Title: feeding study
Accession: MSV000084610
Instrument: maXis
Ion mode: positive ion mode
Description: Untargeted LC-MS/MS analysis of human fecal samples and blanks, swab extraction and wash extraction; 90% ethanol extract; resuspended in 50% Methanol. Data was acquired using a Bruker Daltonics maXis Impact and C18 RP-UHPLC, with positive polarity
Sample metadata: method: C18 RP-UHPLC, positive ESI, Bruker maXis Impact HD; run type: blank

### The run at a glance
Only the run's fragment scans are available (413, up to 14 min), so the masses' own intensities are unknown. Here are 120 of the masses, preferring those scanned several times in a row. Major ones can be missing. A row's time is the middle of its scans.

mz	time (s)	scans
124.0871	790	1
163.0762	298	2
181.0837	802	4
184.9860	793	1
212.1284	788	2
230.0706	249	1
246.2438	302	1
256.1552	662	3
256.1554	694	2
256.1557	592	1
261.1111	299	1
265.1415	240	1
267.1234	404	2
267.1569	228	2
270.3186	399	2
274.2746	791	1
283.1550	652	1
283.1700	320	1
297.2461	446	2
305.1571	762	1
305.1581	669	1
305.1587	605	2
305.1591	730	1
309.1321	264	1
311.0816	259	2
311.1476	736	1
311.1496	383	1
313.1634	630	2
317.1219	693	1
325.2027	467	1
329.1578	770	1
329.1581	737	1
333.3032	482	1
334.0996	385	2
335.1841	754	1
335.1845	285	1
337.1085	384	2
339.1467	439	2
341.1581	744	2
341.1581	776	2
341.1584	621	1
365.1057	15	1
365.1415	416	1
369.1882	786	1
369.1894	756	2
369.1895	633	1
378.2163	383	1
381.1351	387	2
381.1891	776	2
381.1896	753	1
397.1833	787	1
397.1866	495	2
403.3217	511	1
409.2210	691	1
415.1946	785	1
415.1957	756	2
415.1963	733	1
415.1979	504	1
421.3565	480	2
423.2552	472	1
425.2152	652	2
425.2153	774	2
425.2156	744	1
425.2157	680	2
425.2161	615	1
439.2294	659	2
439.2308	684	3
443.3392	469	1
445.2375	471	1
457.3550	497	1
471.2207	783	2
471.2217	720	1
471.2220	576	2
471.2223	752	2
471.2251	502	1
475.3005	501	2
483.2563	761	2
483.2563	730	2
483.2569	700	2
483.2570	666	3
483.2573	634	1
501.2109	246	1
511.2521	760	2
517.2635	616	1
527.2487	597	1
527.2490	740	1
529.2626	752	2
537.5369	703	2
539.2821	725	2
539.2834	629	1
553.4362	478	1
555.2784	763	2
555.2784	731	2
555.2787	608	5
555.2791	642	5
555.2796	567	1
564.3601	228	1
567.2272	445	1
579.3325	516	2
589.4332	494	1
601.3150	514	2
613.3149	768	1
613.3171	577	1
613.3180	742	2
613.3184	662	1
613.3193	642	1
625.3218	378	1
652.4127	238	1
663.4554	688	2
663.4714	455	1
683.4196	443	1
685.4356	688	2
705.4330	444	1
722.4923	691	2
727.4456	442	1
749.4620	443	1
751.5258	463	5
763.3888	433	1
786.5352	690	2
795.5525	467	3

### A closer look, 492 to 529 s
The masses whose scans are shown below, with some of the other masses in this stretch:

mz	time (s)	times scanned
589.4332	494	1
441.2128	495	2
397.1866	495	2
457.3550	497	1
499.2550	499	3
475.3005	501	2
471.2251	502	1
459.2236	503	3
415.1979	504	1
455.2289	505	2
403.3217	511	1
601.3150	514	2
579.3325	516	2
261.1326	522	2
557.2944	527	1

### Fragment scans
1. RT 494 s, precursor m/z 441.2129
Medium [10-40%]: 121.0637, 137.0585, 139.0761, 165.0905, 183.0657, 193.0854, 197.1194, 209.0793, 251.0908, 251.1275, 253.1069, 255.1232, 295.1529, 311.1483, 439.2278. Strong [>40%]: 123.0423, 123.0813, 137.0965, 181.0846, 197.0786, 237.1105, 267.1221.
Best ion formula, uncertain: C20H34NaO9+. A better scan would help confirm this. (p = 0.52).
Fragment ions:
- 137.0965 C9H13O+
- 139.0761 C8H11O2+
- 165.0905 C10H13O2+
- 251.0908 C11H16NaO5+

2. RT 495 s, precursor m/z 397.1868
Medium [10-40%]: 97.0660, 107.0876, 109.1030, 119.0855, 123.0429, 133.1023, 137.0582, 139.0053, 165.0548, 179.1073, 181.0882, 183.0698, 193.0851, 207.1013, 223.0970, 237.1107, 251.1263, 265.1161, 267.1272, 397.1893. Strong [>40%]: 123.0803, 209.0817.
Best ion formula, uncertain: C18H30NaO8+. This spectrum alone may not be enough to confirm it. (p = 0.61).
Fragment ions:
- 97.0660 C6H9O+
- 119.0855 C9H11+
- 133.1023 C10H13+
- 165.0548 C9H9O3+
- 179.1073 C11H15O2+
- 223.0970 C12H15O4+
- 251.1263 C12H20NaO4+

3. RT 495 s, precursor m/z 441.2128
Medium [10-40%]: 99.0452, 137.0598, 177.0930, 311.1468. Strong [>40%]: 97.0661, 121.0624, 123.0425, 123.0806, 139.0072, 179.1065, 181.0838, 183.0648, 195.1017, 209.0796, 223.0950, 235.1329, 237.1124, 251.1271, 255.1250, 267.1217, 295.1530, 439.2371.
Ranked ion formulas (unconfirmed): C23H29N4O5+, score 0.08. By mass alone: 97.0661 C6H9O+.

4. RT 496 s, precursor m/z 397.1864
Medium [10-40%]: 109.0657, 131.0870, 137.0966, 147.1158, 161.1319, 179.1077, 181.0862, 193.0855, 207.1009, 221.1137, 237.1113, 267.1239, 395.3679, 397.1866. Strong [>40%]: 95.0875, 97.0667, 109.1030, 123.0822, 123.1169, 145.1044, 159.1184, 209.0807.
Best ion formula, uncertain: C18H30NaO8+. This spectrum alone may not be enough to confirm it. (p = 0.57).
Fragment ions:
- 109.0657 C7H9O+
- 123.1169 C9H15+
- 131.0870 C10H11+
- 137.0966 C9H13O+
- 159.1184 C12H15+
- 161.1319 C12H17+
- 179.1077 C11H15O2+
- 221.1137 C11H18NaO3+
- 397.1866 C18H30NaO8+ precursor

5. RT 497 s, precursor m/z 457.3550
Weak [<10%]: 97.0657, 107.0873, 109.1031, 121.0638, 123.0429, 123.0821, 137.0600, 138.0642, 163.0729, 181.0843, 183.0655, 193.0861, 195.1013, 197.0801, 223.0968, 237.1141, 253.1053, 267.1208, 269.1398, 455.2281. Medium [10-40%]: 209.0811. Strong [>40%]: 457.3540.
Not annotated.

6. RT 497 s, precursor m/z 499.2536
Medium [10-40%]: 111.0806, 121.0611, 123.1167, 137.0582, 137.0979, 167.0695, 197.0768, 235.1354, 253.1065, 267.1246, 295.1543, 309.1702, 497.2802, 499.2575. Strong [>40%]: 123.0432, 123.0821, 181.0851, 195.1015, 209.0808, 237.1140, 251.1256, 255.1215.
Unknown.

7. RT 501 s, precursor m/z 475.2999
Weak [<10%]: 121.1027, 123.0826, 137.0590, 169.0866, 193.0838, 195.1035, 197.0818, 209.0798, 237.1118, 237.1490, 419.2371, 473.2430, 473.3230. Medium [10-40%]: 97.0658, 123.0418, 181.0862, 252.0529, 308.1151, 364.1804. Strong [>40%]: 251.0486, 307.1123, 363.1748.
C28H44O4P+; most likely C28H43O4P as [M+H]+. No structure assigned.

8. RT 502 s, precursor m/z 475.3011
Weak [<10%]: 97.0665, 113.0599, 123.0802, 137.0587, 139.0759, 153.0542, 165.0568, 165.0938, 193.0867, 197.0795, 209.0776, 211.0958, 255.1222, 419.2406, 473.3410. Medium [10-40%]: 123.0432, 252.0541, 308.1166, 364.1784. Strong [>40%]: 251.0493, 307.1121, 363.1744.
[M+H]+ of C28H43O4P; best candidate, uncertain: bis(2,4-ditert-butylphenyl) hydrogen phosphate, CC(C)(C)c1ccc(OP(=O)(O)Oc2ccc(C(C)(C)C)cc2C(C)(C)C)c(C(C)(C)C)c1. (p = 0.67). Class: Organic phosphoric acids and derivatives.
Structure candidates for C28H43O4P [M+H]+, most likely first:
- 0.67 bis(2,4-ditert-butylphenyl) hydrogen phosphate, CC(C)(C)c1ccc(OP(=O)(O)Oc2ccc(C(C)(C)C)cc2C(C)(C)C)c(C(C)(C)C)c1
- 0.33 other
Fragment ions:
- 97.0665 C6H9O+
- 307.1121 C16H20O4P+
- 363.1744 C20H28O4P+

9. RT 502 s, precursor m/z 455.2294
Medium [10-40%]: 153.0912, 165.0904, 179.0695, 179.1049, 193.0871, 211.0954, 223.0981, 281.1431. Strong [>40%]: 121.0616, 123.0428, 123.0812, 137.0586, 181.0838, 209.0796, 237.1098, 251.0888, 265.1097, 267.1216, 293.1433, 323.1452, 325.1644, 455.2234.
C21H36NaO9+; most likely C21H36O9 as [M+Na]+. No structure assigned. A better scan would help confirm this. (p = 0.81).
Fragment ions:
- 121.0616 C6H10NaO+
- 153.0912 C9H13O2+
- 165.0904 C10H13O2+
- 193.0871 C11H13O3+
- 223.0981 C12H15O4+
- 251.0888 C11H16NaO5+
- 323.1452 C15H24NaO6+
- 455.2234 C21H36NaO9+ precursor

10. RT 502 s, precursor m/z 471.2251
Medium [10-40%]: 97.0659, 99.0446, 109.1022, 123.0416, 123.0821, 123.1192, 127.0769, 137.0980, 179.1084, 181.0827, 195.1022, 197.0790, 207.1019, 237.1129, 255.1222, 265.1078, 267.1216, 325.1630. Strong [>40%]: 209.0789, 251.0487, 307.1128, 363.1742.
By mass alone: 127.0769 C7H11O2+, 109.1022 C8H13+.

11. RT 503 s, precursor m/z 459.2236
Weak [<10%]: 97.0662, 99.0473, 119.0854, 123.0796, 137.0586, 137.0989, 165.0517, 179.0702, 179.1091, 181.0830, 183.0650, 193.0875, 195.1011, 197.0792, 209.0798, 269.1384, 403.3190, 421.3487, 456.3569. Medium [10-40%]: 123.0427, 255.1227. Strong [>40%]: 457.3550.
Probably not a sample metabolite as such: magnesium adduct ion, MgC16H38N3O8Cl+. A better scan would help confirm this. (p = 0.59)

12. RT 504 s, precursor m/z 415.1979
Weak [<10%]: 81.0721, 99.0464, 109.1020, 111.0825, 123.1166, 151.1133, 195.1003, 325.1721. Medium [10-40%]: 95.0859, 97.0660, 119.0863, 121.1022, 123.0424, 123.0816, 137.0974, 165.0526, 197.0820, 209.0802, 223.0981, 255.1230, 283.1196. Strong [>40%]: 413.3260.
By mass alone: 151.1133 C10H15O+, 137.0974 C9H13O+, 121.1022 C9H13+, 119.0863 C9H11+, 109.1020 C8H13+, 95.0859 C7H11+.

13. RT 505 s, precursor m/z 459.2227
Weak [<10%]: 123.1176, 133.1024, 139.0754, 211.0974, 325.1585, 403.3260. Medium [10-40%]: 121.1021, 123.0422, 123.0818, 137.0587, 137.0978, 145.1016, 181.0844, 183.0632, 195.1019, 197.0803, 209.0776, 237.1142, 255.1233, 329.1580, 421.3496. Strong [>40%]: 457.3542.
Probably not a sample metabolite as such: magnesium adduct ion, MgC16H38N3O8Cl+. A better scan would help confirm this. (p = 0.62)

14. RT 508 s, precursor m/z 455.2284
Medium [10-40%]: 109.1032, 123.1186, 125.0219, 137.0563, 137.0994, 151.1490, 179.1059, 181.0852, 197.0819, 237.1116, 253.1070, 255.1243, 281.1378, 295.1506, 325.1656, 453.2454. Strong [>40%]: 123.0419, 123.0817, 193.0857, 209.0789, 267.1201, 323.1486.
C21H36NaO9+; most likely C21H36O9 as [M+Na]+. No structure assigned. A better scan would help confirm this. (p = 0.81).
Fragment ions:
- 151.1490 C11H19+
- 193.0857 C11H13O3+
- 323.1486 C15H24NaO6+

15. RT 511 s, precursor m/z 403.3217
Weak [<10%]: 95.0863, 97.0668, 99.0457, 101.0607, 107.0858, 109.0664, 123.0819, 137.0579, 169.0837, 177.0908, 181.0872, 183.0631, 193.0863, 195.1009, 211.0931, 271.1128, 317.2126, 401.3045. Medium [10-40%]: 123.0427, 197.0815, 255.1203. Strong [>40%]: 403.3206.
Best ion formula, uncertain: C26H43O3+. A better scan would help confirm this.

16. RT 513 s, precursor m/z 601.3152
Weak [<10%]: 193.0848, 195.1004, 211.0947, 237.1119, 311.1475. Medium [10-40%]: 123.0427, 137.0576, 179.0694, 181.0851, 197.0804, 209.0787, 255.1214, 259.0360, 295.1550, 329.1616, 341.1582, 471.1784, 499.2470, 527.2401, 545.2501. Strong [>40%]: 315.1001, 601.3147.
Best ion formula, uncertain: C28H51NaO10P+. A better scan would help confirm this. (p = 0.64).
Fragment ions:
- 471.1784 C20H33NaO9P+
- 527.2401 C24H41NaO9P+ (C4H10O lost)
- 545.2501 C24H43NaO10P+ (C4H8 lost)
- 601.3147 C28H51NaO10P+ precursor

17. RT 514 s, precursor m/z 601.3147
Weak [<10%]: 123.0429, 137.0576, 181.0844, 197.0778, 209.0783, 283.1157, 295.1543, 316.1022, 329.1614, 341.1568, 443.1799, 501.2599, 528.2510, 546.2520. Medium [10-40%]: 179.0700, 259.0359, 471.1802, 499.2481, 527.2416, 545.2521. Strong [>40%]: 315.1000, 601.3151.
C28H51NaO10P+; most likely C28H51O10P as [M+Na]+. No structure assigned. A better scan would help confirm this. (p = 0.74).
Fragment ions:
- 443.1799 C19H33NaO8P+
- 471.1802 C20H33NaO9P+
- 527.2416 C24H41NaO9P+ (C4H10O lost)
- 545.2521 C24H43NaO10P+ (C4H8 lost)
- 601.3151 C28H51NaO10P+ precursor

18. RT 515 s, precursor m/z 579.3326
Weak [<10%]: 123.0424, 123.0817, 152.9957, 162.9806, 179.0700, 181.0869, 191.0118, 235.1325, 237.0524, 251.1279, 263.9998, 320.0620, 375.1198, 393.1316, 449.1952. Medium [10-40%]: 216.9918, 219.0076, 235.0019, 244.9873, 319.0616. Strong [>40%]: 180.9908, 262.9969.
Appears at about the same time as scan 17, and together they fit one molecule, C28H51O10P, as [M+Na]+ there and [M+H]+ here. That would make the ion C28H52O10P+.

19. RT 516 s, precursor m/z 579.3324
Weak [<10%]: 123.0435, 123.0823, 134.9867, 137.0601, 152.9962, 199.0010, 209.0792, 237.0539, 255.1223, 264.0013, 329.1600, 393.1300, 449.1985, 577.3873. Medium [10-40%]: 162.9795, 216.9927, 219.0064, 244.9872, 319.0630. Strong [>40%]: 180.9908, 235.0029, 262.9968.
Appears at about the same time as scan 17, and together they fit one molecule, C28H51O10P, as [M+Na]+ there and [M+H]+ here. That would make the ion C28H52O10P+.

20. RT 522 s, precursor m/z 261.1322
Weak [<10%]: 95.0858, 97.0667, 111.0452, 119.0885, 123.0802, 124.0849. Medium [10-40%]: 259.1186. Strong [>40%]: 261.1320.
Ranked ion formulas (unconfirmed): C12H21O6+, score 0.49. By mass alone: 95.0858 C7H11+.

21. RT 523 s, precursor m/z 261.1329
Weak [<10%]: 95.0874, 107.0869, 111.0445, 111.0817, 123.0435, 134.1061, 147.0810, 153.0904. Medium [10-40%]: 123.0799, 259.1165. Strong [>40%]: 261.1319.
Ranked ion formulas (unconfirmed): C12H21O6+, score 0.76. The first would be C12H20O6 as [M+H]+. Assuming C12H21O6+: fragments: 153.0904 C9H13O2+, 147.0810 C10H11O+, 111.0817 C7H11O+, 111.0445 C6H7O2+, 107.0869 C8H11+.

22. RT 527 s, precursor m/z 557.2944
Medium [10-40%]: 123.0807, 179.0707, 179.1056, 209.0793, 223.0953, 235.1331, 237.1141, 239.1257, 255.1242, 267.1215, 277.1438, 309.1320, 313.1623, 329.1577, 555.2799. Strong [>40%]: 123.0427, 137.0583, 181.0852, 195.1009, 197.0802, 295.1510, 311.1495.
Ranked ion formulas (unconfirmed): C28H45O11+, score 0.20.

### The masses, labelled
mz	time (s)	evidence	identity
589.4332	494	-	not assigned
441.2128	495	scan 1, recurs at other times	tentatively C20H34NaO9+ (perhaps background, or a peak's tail)
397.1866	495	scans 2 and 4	tentatively C18H30NaO8+
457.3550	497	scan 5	not assigned
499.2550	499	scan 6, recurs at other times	not assigned (perhaps background, or a peak's tail)
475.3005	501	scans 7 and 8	tentatively bis(2,4-ditert-butylphenyl) hydrogen phosphate, C28H43O4P [M+H]+, usually a lab contaminant
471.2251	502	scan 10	not assigned
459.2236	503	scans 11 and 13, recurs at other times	probably a magnesium adduct ion (perhaps background, or a peak's tail)
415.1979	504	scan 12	not assigned
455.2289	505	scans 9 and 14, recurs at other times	probably C21H36O9 [M+Na]+ (perhaps background, or a peak's tail)
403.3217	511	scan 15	tentatively C26H43O3+
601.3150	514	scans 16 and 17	probably C28H51O10P [M+Na]+
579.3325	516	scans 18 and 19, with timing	probably [M+H]+ of the molecule that gives 601.3150 (C28H51O10P)
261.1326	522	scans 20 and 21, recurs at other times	not assigned (perhaps background, or a peak's tail)
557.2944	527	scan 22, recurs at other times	not assigned (perhaps background, or a peak's tail)

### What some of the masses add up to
- At 514 s, 2 masses probably come from one molecule, C28H51O10P: 601.3150 [M+Na]+ and 579.3325 [M+H]+.